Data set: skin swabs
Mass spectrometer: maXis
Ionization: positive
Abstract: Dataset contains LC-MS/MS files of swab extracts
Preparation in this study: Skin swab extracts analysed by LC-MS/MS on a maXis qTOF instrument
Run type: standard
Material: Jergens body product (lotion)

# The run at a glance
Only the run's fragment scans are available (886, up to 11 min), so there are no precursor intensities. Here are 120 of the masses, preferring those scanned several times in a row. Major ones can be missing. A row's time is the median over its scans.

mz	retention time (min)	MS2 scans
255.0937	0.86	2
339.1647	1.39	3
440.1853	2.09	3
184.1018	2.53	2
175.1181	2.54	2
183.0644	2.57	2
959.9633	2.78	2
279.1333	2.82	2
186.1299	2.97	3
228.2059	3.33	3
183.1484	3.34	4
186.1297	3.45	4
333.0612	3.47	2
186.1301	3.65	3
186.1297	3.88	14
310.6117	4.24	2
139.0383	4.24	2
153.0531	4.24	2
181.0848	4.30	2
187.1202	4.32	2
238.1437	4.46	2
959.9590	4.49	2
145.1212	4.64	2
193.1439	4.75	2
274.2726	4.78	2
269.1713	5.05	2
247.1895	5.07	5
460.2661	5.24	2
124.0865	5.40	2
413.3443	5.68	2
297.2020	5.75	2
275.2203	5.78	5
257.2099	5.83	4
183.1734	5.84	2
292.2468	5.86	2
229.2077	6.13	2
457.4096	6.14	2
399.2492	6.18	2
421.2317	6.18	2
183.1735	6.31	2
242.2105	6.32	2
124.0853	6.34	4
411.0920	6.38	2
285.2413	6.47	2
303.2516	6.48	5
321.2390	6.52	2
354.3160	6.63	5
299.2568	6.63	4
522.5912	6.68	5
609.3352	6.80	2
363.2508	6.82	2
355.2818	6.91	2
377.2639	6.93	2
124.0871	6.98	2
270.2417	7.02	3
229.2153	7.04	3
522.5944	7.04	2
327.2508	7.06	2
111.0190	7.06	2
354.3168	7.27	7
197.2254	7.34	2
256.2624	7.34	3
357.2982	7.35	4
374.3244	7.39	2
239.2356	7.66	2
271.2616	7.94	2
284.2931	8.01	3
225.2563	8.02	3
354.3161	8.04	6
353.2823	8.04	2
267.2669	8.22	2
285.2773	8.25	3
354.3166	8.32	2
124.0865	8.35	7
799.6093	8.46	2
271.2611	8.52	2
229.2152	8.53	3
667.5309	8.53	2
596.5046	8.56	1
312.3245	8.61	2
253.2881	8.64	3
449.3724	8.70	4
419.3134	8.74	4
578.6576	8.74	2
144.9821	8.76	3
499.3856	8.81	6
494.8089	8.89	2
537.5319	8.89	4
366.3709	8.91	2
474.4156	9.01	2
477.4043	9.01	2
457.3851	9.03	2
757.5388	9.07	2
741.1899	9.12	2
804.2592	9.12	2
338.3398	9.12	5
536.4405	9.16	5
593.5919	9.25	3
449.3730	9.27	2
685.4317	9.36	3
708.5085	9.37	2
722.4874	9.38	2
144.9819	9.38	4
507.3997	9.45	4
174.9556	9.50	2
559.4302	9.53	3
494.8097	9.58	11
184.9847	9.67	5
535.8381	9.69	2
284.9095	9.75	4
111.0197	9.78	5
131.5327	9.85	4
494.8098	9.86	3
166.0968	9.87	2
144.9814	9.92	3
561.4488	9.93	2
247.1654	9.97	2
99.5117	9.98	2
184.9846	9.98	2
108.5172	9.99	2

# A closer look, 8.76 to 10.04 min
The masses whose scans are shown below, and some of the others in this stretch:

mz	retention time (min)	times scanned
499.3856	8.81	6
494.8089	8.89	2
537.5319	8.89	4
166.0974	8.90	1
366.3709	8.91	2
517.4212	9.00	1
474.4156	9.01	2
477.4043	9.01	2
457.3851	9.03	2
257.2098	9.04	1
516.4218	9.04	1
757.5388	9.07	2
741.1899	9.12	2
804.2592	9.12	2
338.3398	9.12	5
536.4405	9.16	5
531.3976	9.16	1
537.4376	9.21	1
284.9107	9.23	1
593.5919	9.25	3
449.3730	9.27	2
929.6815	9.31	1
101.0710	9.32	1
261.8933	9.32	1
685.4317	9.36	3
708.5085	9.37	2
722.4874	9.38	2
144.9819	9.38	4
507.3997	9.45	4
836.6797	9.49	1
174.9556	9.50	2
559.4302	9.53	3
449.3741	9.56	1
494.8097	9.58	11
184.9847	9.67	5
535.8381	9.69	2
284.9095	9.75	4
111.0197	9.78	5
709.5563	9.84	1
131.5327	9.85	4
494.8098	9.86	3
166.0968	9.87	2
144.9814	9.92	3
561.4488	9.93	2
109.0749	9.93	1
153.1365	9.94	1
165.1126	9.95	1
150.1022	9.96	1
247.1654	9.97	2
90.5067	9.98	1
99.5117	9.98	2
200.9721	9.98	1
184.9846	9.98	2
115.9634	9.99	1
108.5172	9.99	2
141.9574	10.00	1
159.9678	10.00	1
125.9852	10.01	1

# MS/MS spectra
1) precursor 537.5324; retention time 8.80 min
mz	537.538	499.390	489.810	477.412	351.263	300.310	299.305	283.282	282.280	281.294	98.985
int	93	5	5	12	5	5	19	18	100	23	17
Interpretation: [M+H]+ of C34H68N2O2; a weak lead is N-[2-(hexadecanoylamino)ethyl]hexadecanamide, CCCCCCCCCCCCCCCC(=O)NCCNC(=O)CCCCCCCCCCCCCCC or something close to it. Likely class: Fatty Acyls. This scan alone may not settle the call.
Peaks: 281.294: C18H37N2+ | 282.280: C18H36NO+ | 299.305: C18H39N2O+ | 537.538: C34H69N2O2+ precursor

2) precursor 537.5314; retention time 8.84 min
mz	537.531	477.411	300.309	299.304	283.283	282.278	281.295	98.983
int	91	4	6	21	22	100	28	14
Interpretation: [M+H]+ of C34H68N2O2; a weak lead is N-[2-(hexadecanoylamino)ethyl]hexadecanamide, CCCCCCCCCCCCCCCC(=O)NCCNC(=O)CCCCCCCCCCCCCCC or something close to it. Likely class: Fatty Acyls. This scan alone may not settle the call.
Peaks: 281.295: C18H37N2+ | 282.278: C18H36NO+ | 299.304: C18H39N2O+ | 537.531: C34H69N2O2+ precursor

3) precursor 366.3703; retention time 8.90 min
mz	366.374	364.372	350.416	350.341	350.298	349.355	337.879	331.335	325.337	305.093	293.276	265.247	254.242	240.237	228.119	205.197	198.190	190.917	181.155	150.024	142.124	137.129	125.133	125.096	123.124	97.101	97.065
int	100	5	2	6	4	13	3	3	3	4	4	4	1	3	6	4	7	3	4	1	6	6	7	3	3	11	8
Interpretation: Neutral losses: H2O + NH3 to 331.335. Fragments with one fitting formula: 125.133 C9H17+, 97.101 C7H13+.

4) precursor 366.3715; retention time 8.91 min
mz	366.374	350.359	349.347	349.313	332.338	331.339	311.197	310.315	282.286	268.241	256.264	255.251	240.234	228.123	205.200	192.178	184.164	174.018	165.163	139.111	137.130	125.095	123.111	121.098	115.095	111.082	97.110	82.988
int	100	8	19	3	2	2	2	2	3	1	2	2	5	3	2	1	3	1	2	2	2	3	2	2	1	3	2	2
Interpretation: A weak lead: FA 24:1 amide, C24H47NO, [M+H]+.
Peaks: 111.082: C7H11O+ | 125.095: C8H13O+ | 139.111: C9H15O+ | 165.163: C12H21+ | 240.234: C15H30NO+ | 256.264: C16H34NO+ | 331.339: C24H43+ | 349.347: C24H45O+ | 366.374: C24H48NO+ precursor

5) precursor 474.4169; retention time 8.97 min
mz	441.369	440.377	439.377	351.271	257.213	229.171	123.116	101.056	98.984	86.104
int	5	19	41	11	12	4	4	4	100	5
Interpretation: Best ion formula, uncertain: C27H56NO5+. Some main peaks are unassigned, so the spectrum may be mixed.

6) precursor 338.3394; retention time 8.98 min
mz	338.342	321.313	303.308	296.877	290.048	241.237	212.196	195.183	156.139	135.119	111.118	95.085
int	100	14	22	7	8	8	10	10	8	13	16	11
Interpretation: Best ion formula, uncertain: C22H44NO+.

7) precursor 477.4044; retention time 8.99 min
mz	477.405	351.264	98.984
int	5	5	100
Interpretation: Candidate ion formulas, none certain: C27H58O4P+, score 0.10.

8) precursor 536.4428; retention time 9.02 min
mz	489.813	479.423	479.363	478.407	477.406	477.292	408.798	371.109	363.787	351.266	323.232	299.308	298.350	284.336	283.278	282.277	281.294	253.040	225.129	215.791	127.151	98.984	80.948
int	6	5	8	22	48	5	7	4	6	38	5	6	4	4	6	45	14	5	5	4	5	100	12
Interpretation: Candidate ion formulas, none certain: C29H63NO5P+, score 0.09.

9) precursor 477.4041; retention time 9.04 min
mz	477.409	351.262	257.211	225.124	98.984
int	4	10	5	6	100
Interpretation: Candidate ion formulas, none certain: C27H58O4P+, score 0.64; C32H54NaO+, score 0.14. If right, neutral C27H57O4P, [M+H]+. If C27H58O4P+: peaks explained: 351.262 C18H40O4P+, 225.124 C9H22O4P+, 98.984 H4O4P+.

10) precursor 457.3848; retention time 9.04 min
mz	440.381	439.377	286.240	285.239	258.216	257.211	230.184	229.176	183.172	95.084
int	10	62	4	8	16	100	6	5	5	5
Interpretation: C27H53O5+; most likely C27H52O5 as [M+H]+. No structure assigned. Likely class: Glycerolipids.
Peaks: 95.084: C7H11+ | 183.172: C12H23O+ | 257.211: C15H29O3+ | 285.239: C17H33O3+ | 439.377: C27H51O4+

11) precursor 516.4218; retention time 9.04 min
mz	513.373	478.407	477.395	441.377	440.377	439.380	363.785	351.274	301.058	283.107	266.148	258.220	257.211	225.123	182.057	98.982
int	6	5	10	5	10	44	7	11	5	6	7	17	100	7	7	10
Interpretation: Candidate ion formulas, none certain: C29H58NO6+, score 0.21.

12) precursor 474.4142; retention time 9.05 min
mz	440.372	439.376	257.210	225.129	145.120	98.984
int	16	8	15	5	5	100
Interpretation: Best ion formula, uncertain: C27H56NO5+. Some main peaks are unassigned, so the spectrum may be mixed.

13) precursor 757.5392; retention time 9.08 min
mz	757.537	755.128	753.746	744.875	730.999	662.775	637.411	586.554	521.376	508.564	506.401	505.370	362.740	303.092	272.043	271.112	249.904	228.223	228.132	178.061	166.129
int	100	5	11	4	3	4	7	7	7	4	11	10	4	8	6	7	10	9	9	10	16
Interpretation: Best ion formula, uncertain: C40H78NaO11+. This ion alone may not settle the call.

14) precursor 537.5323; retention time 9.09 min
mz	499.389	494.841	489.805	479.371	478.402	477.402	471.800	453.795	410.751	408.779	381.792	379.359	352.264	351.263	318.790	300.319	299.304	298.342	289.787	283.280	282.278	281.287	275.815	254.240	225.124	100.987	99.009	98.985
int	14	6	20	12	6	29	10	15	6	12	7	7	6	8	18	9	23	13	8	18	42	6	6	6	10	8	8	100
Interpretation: Best ion formula, uncertain: C34H69N2O2+. This scan alone may not settle the call.

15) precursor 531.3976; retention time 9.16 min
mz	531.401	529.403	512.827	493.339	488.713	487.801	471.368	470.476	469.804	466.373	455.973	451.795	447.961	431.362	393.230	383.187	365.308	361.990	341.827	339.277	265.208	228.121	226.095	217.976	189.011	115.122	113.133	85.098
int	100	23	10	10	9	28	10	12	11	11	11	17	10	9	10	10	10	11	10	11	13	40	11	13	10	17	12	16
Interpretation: Fragments with one fitting formula: 115.122 C6H15N2+, 113.133 C8H17+.

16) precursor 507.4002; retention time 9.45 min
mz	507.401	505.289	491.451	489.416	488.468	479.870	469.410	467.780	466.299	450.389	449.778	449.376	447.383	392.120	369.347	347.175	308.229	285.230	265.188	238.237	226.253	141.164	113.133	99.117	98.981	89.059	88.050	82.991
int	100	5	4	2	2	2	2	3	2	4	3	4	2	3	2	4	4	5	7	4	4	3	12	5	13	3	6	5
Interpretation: Neutral losses: C2H4O2 to 447.383. Fragments with one fitting formula: 141.164 C10H21+, 113.133 C8H17+, 99.117 C7H15+, 89.059 C4H9O2+.

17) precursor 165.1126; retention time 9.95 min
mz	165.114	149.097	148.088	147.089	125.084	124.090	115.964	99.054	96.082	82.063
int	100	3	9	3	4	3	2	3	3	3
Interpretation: The ion is C8H13N4+. This scan alone may not settle the call.

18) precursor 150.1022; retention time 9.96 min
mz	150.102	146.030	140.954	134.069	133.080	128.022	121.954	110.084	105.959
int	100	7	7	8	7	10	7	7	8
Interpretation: Best ion formula, uncertain: C8H12N3+. This scan alone may not settle the call.

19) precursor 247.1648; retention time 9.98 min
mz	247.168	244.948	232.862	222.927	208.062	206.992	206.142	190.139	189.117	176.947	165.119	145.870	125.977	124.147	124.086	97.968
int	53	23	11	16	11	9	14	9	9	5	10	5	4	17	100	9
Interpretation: The ion is C12H19N6+. This scan alone may not settle the call.
Peaks: 124.086: C6H10N3+ | 206.142: C10H16N5+ | 247.168: C12H19N6+ precursor

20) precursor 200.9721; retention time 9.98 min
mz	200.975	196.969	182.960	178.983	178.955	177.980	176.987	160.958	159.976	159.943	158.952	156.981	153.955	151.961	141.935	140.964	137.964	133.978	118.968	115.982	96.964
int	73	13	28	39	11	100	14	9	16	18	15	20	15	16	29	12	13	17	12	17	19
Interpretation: Neutral losses: H2O to 182.960, CO2 to 156.981.

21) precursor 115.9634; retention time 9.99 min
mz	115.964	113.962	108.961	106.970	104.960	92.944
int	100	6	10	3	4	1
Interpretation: Reads as inorganic or metal-containing ion.

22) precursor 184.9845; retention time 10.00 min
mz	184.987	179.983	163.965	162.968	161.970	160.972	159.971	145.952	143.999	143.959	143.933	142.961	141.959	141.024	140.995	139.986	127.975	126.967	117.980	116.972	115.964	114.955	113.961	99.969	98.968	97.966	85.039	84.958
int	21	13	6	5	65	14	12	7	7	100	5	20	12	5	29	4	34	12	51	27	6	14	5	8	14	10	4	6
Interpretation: Reads as inorganic or metal-containing ion.

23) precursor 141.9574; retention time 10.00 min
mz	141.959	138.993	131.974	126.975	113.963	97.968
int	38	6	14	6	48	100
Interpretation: Reads as inorganic or metal-containing ion.

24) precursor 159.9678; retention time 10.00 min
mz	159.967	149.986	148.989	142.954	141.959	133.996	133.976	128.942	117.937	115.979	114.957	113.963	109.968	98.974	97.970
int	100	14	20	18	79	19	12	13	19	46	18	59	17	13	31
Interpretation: Reads as inorganic or metal-containing ion. This scan alone may not settle the call.

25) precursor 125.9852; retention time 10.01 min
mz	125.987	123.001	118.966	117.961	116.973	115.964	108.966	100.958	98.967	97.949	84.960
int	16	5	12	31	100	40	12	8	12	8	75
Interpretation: Reads as inorganic or metal-containing ion.

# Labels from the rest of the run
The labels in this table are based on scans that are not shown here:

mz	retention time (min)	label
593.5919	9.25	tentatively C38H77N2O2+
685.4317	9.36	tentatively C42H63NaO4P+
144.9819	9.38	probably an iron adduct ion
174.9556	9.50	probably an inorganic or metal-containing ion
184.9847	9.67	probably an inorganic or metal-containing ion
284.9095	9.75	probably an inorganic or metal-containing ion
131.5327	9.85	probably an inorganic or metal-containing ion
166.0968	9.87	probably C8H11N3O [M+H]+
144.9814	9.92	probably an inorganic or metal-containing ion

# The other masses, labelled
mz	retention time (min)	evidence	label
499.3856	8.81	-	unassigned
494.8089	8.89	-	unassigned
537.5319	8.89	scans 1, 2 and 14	tentatively N-[2-(hexadecanoylamino)ethyl]hexadecanamide or an isomer, C34H68N2O2 [M+H]+, usually a lab contaminant
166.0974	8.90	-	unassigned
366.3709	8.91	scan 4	tentatively FA 24:1 amide, C24H47NO [M+H]+, usually a lab contaminant
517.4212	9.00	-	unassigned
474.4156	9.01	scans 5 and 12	tentatively C27H56NO5+ (the spectrum may be mixed)
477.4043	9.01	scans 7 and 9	unassigned
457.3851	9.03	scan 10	probably C27H52O5 [M+H]+
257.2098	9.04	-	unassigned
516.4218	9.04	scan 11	unassigned
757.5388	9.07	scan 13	tentatively C40H78NaO11+
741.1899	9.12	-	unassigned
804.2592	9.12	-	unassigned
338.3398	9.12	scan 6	tentatively C22H44NO+
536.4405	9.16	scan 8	unassigned
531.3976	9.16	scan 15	unassigned
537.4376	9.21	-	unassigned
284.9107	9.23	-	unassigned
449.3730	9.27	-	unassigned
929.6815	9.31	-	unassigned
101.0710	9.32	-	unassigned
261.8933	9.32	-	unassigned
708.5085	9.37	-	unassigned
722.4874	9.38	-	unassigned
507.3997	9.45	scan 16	unassigned
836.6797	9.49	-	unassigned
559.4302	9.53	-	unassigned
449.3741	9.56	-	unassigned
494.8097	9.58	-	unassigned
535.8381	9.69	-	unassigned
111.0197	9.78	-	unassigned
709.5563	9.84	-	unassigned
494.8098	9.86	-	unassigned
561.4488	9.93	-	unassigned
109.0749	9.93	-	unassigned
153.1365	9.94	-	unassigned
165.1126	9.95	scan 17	probably C8H13N4+
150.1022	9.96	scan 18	tentatively C8H12N3+
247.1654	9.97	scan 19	probably C12H19N6+
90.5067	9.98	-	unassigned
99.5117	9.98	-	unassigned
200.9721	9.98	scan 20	unassigned
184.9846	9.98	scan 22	probably an inorganic or metal-containing ion
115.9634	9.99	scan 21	probably an inorganic or metal-containing ion
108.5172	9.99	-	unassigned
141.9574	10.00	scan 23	probably an inorganic or metal-containing ion
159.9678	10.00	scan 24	probably an inorganic or metal-containing ion
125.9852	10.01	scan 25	probably an inorganic or metal-containing ion